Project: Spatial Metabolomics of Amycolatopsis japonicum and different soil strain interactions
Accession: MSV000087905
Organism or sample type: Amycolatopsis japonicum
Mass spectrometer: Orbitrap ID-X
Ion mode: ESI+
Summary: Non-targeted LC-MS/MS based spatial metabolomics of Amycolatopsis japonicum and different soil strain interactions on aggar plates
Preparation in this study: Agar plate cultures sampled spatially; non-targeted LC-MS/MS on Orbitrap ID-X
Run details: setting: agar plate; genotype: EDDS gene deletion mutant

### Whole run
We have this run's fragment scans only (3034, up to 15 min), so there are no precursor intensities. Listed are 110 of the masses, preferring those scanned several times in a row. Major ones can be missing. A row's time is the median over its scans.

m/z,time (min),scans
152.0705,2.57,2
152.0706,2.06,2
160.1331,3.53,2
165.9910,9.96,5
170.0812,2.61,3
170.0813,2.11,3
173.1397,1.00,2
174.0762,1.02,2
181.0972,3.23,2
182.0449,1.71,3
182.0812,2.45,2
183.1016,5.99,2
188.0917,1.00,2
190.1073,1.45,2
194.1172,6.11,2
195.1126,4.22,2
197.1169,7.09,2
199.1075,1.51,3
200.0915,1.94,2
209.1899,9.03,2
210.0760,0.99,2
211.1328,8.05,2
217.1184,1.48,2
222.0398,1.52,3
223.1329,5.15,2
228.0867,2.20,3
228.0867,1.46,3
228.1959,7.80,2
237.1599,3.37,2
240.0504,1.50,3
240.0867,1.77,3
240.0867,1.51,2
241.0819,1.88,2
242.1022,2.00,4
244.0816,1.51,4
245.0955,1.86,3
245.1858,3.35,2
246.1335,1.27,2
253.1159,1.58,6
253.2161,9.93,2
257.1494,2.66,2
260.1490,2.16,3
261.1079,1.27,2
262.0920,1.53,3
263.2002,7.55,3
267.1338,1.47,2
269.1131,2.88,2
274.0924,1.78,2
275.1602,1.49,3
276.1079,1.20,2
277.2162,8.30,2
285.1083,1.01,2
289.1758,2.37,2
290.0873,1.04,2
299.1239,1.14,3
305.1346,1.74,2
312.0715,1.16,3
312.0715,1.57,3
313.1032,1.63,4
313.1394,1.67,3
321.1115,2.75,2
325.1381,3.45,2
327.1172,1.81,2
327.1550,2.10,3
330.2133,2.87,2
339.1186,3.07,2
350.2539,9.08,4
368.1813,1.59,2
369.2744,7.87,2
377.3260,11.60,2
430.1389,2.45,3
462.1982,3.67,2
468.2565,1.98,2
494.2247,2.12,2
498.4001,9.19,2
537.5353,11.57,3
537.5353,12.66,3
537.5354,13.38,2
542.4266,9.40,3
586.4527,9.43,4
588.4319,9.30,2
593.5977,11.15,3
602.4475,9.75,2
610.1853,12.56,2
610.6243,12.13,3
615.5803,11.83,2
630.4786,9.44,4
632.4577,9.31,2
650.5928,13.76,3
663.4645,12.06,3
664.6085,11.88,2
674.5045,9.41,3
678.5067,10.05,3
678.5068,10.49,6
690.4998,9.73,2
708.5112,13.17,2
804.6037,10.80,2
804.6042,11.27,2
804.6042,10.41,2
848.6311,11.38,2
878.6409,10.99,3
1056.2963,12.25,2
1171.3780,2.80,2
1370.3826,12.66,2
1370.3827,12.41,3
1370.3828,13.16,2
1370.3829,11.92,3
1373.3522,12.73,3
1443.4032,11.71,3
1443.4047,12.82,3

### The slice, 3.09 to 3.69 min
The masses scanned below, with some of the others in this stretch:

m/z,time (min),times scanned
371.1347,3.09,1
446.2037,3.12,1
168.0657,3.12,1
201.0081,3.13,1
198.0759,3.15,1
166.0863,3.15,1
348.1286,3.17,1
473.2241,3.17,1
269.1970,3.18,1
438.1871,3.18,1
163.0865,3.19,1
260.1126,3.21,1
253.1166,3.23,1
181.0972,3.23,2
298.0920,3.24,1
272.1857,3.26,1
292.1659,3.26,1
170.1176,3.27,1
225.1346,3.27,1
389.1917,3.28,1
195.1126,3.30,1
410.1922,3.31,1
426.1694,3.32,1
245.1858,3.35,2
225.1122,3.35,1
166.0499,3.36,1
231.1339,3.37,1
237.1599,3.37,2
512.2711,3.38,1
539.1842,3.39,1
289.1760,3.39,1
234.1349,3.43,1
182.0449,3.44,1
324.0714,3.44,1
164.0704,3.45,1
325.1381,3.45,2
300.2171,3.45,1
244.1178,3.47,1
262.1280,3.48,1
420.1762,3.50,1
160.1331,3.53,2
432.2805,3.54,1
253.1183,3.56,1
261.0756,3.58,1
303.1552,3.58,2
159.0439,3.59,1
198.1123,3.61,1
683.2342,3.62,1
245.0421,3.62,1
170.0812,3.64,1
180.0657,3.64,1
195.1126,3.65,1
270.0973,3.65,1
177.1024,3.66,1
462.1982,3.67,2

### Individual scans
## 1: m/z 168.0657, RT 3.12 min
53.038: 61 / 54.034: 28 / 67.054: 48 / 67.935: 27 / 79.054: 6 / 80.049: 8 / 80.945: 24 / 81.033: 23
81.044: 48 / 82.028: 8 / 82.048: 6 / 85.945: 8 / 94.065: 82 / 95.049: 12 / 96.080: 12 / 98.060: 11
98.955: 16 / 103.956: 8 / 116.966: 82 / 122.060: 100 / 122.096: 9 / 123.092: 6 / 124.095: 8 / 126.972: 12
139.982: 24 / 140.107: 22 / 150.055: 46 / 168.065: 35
Tentatively Pyridoxal, Cc1ncc(CO)c(C=O)c1O (C8H9NO3, [M+H]+).
Possible structures for C8H9NO3 [M+H]+ (probability): Pyridoxal, Cc1ncc(CO)c(C=O)c1O (0.58); 5-Hydroxy-2,3,3a,4,5,7a-hexahydro-1H-isoindole-1,3-dione, O=C1NC(=O)C2CC(O)C=CC12 (0.05); other (0.37)
Peak formulas, by exact mass: 53.038: C4H5+; 54.034: C3H4N+; 67.054: C5H7+; 79.054: C6H7+; 80.049: C5H6N+; 81.033: C5H5O+; 82.028: C4H4NO+; 94.065: C6H8N+; 95.049: C6H7O+; 96.080: C6H10N+; 98.060: C5H8NO+; 122.060: C7H8NO+; 150.055: C8H8NO2+; 168.065: C8H10NO3+ (precursor)

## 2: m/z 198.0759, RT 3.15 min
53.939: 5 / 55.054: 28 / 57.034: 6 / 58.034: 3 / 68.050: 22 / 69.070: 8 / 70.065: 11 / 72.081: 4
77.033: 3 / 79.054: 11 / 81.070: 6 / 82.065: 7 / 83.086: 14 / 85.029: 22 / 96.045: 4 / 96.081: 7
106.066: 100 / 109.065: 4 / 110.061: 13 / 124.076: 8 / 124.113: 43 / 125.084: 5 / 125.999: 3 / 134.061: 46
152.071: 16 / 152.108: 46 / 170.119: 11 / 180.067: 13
Ion C9H12NO4+, likely [M+H]+ of C9H11NO4; structure open.
Possible structures for C9H11NO4 [M+H]+ (probability): 2-pyrrol-1-ylpentanedioic acid, O=C(O)CCC(C(=O)O)n1cccc1 (0.13); other (0.87)
Peak formulas, by exact mass: 55.054: C4H7+; 57.034: C3H5O+; 68.050: C4H6N+; 69.070: C5H9+; 70.065: C4H8N+; 79.054: C6H7+; 81.070: C6H9+; 82.065: C5H8N+; 83.086: C6H11+; 85.029: C4H5O2+; 96.045: C5H6NO+; 96.081: C6H10N+; 106.066: C7H8N+; 110.061: C6H8NO+; 124.076: C7H10NO+; 152.071: C8H10NO2+

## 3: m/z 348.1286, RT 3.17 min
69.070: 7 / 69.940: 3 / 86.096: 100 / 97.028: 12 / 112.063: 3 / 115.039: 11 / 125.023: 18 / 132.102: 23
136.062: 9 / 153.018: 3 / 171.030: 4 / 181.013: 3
Best ion formula, uncertain: C14H22NO9+.
Peak formulas, by exact mass: 69.070: C5H9+; 86.096: C5H12N+; 97.028: C5H5O2+; 115.039: C5H7O3+; 125.023: C6H5O3+; 132.102: C6H14NO2+

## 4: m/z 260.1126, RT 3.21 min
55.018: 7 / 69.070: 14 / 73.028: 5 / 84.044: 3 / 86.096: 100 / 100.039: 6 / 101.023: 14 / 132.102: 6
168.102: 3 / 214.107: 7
Ion C11H18NO6+, likely [M+H]+ of C11H17NO6; structure open.
Peak formulas, by exact mass: 55.018: C3H3O+; 69.070: C5H9+; 73.028: C3H5O2+; 86.096: C5H12N+; 100.039: C4H6NO2+; 101.023: C4H5O3+; 132.102: C6H14NO2+; 214.107: C10H16NO4+

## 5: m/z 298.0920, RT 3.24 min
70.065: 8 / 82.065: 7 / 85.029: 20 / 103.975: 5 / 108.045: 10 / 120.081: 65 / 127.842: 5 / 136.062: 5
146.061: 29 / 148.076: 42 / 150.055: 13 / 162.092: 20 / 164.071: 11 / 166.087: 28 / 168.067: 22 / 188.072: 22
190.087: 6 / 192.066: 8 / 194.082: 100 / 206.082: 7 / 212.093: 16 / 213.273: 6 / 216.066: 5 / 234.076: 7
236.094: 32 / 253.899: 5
Ion formula C13H16NO7+; adduct and structure open. This scan alone may not settle the call.

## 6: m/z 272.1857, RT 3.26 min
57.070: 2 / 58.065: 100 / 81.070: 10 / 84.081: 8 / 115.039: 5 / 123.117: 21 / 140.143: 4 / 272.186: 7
Ion C14H26NO4+, likely [M+H]+ of C14H25NO4; structure open.
Possible structures for C14H25NO4 [M+H]+ (probability): COC(=O)CCC(=O)OC1CC(C)(C)NC(C)(C)C1 (0.25); CC1(C)CC(OC(=O)CCCC(=O)O)CC(C)(C)N1 (0.23); CC(CC(=O)OC1CC(C)(C)NC(C)(C)C1)C(=O)O (0.04); other (0.48)
Peak formulas, by exact mass: 58.065: C3H8N+; 81.070: C6H9+; 84.081: C5H10N+; 115.039: C5H7O3+; 123.117: C9H15+; 140.143: C9H18N+; 272.186: C14H26NO4+ (precursor)

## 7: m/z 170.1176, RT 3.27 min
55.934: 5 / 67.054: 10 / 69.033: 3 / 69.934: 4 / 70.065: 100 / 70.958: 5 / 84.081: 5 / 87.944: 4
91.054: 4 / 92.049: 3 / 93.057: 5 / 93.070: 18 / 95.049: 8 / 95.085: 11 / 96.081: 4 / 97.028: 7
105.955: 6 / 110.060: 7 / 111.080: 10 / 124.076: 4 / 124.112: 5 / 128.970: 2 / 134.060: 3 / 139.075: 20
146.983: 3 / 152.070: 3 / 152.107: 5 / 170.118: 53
Ion formula C9H16NO2+; adduct and structure open.
Peak formulas, by exact mass: 67.054: C5H7+; 70.065: C4H8N+; 84.081: C5H10N+; 91.054: C7H7+; 93.070: C7H9+; 95.049: C6H7O+; 95.085: C7H11+; 97.028: C5H5O2+; 110.060: C6H8NO+; 111.080: C7H11O+; 124.076: C7H10NO+; 124.112: C8H14N+; 139.075: C8H11O2+; 152.107: C9H14NO+; 170.118: C9H16NO2+ (precursor)

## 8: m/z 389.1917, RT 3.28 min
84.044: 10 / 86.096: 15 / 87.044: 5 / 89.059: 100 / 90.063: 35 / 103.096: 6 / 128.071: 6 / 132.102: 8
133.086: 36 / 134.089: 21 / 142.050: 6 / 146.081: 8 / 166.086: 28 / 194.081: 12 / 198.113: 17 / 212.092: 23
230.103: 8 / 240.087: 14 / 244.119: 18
Ion C17H29N2O8+, likely [M+H]+ of C17H28N2O8; structure open. This scan alone may not settle the call.
Peak formulas, by exact mass: 84.044: C4H6NO+; 86.096: C5H12N+; 87.044: C4H7O2+; 89.059: C4H9O2+; 128.071: C6H10NO2+; 132.102: C6H14NO2+; 133.086: C6H13O3+; 142.050: C6H8NO3+; 146.081: C6H12NO3+; 166.086: C9H12NO2+; 194.081: C10H12NO3+; 198.113: C10H16NO3+; 212.092: C10H14NO4+

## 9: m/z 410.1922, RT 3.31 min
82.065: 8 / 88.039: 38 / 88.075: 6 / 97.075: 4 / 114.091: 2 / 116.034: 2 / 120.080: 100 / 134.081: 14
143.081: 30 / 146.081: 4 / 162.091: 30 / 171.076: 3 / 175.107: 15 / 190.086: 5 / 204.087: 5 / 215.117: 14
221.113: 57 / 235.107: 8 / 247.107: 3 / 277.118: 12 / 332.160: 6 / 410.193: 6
Ion C19H28N3O7+, likely [M+H]+ of C19H27N3O7; structure open. Likely class: Carboxylic acids and derivatives.
Peak formulas, by exact mass: 82.065: C5H8N+; 88.039: C3H6NO2+; 88.075: C4H10NO+; 120.080: C8H10N+; 134.081: C5H12NO3+; 143.081: C6H11N2O2+; 162.091: C10H12NO+; 175.107: C7H15N2O3+; 190.086: C11H12NO2+; 204.087: C8H14NO5+; 215.117: C13H15N2O+; 221.113: C8H17N2O5+; 235.107: C12H15N2O3+; 277.118: C14H17N2O4+; 332.160: C17H22N3O4+; 410.193: C19H28N3O7+ (precursor)

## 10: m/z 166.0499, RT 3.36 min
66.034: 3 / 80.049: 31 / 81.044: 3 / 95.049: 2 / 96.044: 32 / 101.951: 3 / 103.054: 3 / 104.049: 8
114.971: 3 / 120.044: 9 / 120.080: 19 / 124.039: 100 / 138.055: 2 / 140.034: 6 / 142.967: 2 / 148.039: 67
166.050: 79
Ion C8H8NO3+, likely [M+H]+ of C8H7NO3; structure open.
Peak formulas, by exact mass: 80.049: C5H6N+; 96.044: C5H6NO+; 104.049: C7H6N+; 120.044: C7H6NO+; 124.039: C6H6NO2+; 140.034: C6H6NO3+; 148.039: C8H6NO2+; 166.050: C8H8NO3+ (precursor)

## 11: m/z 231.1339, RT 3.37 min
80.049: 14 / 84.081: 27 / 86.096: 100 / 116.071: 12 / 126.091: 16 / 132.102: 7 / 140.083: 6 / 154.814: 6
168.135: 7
Ion formula C10H19N2O4+; adduct and structure open.
Peak formulas, by exact mass: 80.049: C5H6N+; 84.081: C5H10N+; 86.096: C5H12N+; 116.071: C5H10NO2+; 126.091: C7H12NO+; 132.102: C6H14NO2+

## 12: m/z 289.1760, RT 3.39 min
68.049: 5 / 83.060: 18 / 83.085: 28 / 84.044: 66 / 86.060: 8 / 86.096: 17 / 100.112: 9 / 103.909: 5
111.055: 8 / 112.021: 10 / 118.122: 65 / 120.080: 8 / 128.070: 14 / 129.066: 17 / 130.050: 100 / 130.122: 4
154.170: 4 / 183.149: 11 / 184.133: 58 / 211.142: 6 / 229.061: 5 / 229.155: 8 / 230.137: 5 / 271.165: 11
Ion C13H25N2O5+, likely [M+H]+ of C13H24N2O5; structure open.
Peak formulas, by exact mass: 68.049: C4H6N+; 83.060: C4H7N2+; 83.085: C6H11+; 84.044: C4H6NO+; 86.060: C4H8NO+; 86.096: C5H12N+; 100.112: C6H14N+; 111.055: C5H7N2O+; 118.122: C6H16NO+; 120.080: C8H10N+; 128.070: C6H10NO2+; 129.066: C5H9N2O2+; 130.050: C5H8NO3+; 130.122: C7H16NO+; 183.149: C10H19N2O+; 184.133: C10H18NO2+; 229.155: C11H21N2O3+; 271.165: C13H23N2O4+

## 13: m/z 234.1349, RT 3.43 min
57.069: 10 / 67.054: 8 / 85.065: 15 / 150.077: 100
Ion C11H16N5O+, likely [M+H]+ of C11H15N5O; structure open.
Possible structures for C11H15N5O [M+H]+ (probability): N-methyl-9-(oxan-2-yl)purin-6-amine, CNc1ncnc2c1ncn2C1CCCCO1 (0.26); other (0.74)
Peak formulas, by exact mass: 57.069: C4H9+; 67.054: C5H7+; 85.065: C5H9O+; 150.077: C6H8N5+

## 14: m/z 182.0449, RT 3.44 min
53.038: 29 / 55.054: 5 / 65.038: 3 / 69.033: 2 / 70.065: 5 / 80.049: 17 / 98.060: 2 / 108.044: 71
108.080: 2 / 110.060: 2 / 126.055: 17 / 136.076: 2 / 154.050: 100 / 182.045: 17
Ion C8H8NO4+, likely [M+H]+ of C8H7NO4; structure open. Likely class: Pyridines and derivatives.
Peak formulas, by exact mass: 53.038: C4H5+; 80.049: C5H6N+; 108.044: C6H6NO+; 126.055: C6H8NO2+; 154.050: C7H8NO3+; 182.045: C8H8NO4+ (precursor)

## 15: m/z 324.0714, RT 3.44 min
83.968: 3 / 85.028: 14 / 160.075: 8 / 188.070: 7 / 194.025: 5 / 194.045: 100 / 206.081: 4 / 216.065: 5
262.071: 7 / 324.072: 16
Ion formula C14H14NO8+; adduct and structure open.
Peak formulas, by exact mass: 85.028: C4H5O2+; 160.075: C10H10NO+; 188.070: C11H10NO2+; 194.045: C9H8NO4+; 216.065: C12H10NO3+; 262.071: C13H12NO5+; 324.072: C14H14NO8+ (precursor)

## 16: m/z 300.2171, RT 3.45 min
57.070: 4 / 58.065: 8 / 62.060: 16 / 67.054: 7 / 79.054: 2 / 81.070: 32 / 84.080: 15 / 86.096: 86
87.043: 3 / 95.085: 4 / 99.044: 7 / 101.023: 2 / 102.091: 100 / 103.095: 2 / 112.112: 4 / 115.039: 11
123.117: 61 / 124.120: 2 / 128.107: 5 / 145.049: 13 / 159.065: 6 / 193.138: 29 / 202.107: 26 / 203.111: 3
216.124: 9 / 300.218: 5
Best ion formula, uncertain: C16H30NO4+. This scan alone may not settle the call.
Peak formulas, by exact mass: 58.065: C3H8N+; 62.060: C2H8NO+; 67.054: C5H7+; 81.070: C6H9+; 84.080: C5H10N+; 86.096: C5H12N+; 99.044: C5H7O2+; 102.091: C5H12NO+; 112.112: C7H14N+; 115.039: C5H7O3+; 123.117: C9H15+; 128.107: C7H14NO+; 145.049: C6H9O4+; 159.065: C7H11O4+; 202.107: C9H16NO4+; 300.218: C16H30NO4+ (precursor)

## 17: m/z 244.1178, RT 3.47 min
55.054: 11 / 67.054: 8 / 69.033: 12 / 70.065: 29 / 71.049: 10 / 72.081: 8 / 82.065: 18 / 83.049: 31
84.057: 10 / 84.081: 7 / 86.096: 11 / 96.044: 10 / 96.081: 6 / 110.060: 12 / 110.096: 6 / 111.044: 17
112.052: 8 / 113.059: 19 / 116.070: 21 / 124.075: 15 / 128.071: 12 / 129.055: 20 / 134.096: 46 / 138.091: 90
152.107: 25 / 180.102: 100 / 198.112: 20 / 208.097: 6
Ion C11H18NO5+, likely [M+H]+ of C11H17NO5; structure open.
Peak formulas, by exact mass: 55.054: C4H7+; 67.054: C5H7+; 69.033: C4H5O+; 70.065: C4H8N+; 71.049: C4H7O+; 72.081: C4H10N+; 82.065: C5H8N+; 83.049: C5H7O+; 84.081: C5H10N+; 86.096: C5H12N+; 96.044: C5H6NO+; 96.081: C6H10N+; 110.060: C6H8NO+; 110.096: C7H12N+; 111.044: C6H7O2+; 113.059: C6H9O2+; 116.070: C5H10NO2+; 124.075: C7H10NO+; 128.071: C6H10NO2+; 129.055: C6H9O3+; 134.096: C9H12N+; 138.091: C8H12NO+; 152.107: C9H14NO+; 180.102: C10H14NO2+; 198.112: C10H16NO3+; 208.097: C11H14NO3+

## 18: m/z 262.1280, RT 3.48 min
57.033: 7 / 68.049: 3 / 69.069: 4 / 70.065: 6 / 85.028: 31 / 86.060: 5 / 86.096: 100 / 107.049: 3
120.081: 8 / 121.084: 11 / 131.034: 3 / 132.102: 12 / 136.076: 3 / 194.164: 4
Ion C11H20NO6+, likely [M+H]+ of C11H19NO6; structure open.
Possible structures for C11H19NO6 [M+H]+ (probability): CC(C)CC(NC(=O)CCC(O)C(=O)O)C(=O)O (in silico) (0.15); other (0.85)
Peak formulas, by exact mass: 57.033: C3H5O+; 70.065: C4H8N+; 85.028: C4H5O2+; 86.060: C4H8NO+; 86.096: C5H12N+; 120.081: C8H10N+; 132.102: C6H14NO2+

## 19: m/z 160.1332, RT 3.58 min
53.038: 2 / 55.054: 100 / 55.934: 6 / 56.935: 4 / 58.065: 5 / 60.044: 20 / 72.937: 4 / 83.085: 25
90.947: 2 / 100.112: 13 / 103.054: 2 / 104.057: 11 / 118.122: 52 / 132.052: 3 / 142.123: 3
Ion formula C8H18NO2+; adduct and structure open.
Peak formulas, by exact mass: 55.054: C4H7+; 58.065: C3H8N+; 60.044: C2H6NO+; 83.085: C6H11+; 100.112: C6H14N+; 118.122: C6H16NO+

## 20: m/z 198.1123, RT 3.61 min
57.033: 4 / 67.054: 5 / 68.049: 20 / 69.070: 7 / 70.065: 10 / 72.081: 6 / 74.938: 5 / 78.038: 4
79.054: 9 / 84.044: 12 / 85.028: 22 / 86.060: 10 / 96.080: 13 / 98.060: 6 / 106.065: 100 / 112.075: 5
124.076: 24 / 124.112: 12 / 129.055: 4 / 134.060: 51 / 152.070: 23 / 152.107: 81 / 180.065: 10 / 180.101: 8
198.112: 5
Ion formula C10H16NO3+; adduct and structure open.
Peak formulas, by exact mass: 57.033: C3H5O+; 67.054: C5H7+; 68.049: C4H6N+; 69.070: C5H9+; 70.065: C4H8N+; 72.081: C4H10N+; 79.054: C6H7+; 84.044: C4H6NO+; 85.028: C4H5O2+; 86.060: C4H8NO+; 96.080: C6H10N+; 98.060: C5H8NO+; 106.065: C7H8N+; 112.075: C6H10NO+; 124.076: C7H10NO+; 124.112: C8H14N+; 134.060: C8H8NO+; 152.070: C8H10NO2+; 152.107: C9H14NO+; 180.101: C10H14NO2+; 198.112: C10H16NO3+ (precursor)

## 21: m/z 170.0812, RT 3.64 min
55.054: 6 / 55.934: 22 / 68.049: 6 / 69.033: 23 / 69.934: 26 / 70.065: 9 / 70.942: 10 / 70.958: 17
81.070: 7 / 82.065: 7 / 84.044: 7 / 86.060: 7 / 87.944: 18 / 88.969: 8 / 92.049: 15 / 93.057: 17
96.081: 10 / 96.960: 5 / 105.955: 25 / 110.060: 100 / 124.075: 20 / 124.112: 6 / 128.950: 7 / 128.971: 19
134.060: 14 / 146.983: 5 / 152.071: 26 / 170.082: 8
Ion C8H12NO3+, likely [M+H]+ of C8H11NO3; structure open.
Peak formulas, by exact mass: 55.054: C4H7+; 68.049: C4H6N+; 69.033: C4H5O+; 70.065: C4H8N+; 81.070: C6H9+; 82.065: C5H8N+; 84.044: C4H6NO+; 86.060: C4H8NO+; 92.049: C6H6N+; 93.057: C6H7N+•; 96.081: C6H10N+; 110.060: C6H8NO+; 124.075: C7H10NO+; 134.060: C8H8NO+; 152.071: C8H10NO2+; 170.082: C8H12NO3+ (precursor)

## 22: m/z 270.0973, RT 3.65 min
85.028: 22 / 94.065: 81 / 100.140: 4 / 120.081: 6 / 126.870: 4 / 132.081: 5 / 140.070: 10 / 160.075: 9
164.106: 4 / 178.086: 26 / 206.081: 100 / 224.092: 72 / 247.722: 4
Ion C12H16NO6+, likely [M+H]+ of C12H15NO6; structure open. Likely class: Carboxylic acids and derivatives.
Peak formulas, by exact mass: 85.028: C4H5O2+; 94.065: C6H8N+; 120.081: C8H10N+; 132.081: C9H10N+; 140.070: C7H10NO2+; 160.075: C10H10NO+; 164.106: C10H14NO+; 178.086: C10H12NO2+; 206.081: C11H12NO3+; 224.092: C11H14NO4+

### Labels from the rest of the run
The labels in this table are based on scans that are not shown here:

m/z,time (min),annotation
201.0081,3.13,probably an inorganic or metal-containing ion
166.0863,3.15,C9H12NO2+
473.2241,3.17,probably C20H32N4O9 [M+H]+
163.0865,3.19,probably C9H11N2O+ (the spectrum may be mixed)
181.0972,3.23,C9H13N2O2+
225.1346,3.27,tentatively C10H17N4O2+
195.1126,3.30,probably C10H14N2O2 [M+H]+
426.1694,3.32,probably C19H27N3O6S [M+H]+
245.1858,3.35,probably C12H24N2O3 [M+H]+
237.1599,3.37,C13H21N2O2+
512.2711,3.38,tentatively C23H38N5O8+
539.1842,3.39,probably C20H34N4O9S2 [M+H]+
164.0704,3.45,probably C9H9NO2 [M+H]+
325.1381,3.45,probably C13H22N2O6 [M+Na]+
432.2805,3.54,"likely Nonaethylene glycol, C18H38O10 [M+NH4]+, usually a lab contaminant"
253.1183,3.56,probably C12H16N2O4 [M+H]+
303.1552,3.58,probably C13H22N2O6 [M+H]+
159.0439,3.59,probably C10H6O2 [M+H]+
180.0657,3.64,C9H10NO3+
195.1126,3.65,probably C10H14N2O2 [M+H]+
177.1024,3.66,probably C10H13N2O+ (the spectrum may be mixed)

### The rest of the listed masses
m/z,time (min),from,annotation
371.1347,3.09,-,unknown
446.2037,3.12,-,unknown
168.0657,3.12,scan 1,"tentatively Pyridoxal, C8H9NO3 [M+H]+"
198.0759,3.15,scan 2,probably C9H11NO4 [M+H]+
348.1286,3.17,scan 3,tentatively C14H22NO9+
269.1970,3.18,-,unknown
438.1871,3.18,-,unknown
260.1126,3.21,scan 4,probably C11H17NO6 [M+H]+
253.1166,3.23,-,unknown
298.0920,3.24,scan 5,probably C13H16NO7+
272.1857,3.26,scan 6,probably C14H25NO4 [M+H]+
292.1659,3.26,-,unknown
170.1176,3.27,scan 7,C9H16NO2+
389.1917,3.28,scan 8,probably C17H28N2O8 [M+H]+
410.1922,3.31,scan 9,probably C19H27N3O7 [M+H]+
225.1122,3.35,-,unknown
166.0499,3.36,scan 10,probably C8H7NO3 [M+H]+
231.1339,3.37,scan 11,C10H19N2O4+
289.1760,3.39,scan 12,probably C13H24N2O5 [M+H]+
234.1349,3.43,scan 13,probably C11H15N5O [M+H]+
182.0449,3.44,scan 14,probably C8H7NO4 [M+H]+
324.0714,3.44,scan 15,C14H14NO8+
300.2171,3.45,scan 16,tentatively C16H30NO4+
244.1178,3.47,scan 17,probably C11H17NO5 [M+H]+
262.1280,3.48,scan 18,probably C11H19NO6 [M+H]+
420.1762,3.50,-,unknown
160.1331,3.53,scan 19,C8H18NO2+
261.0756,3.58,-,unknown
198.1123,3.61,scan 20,C10H16NO3+
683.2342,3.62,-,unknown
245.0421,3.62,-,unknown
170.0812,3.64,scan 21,probably C8H11NO3 [M+H]+
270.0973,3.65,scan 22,probably C12H15NO6 [M+H]+
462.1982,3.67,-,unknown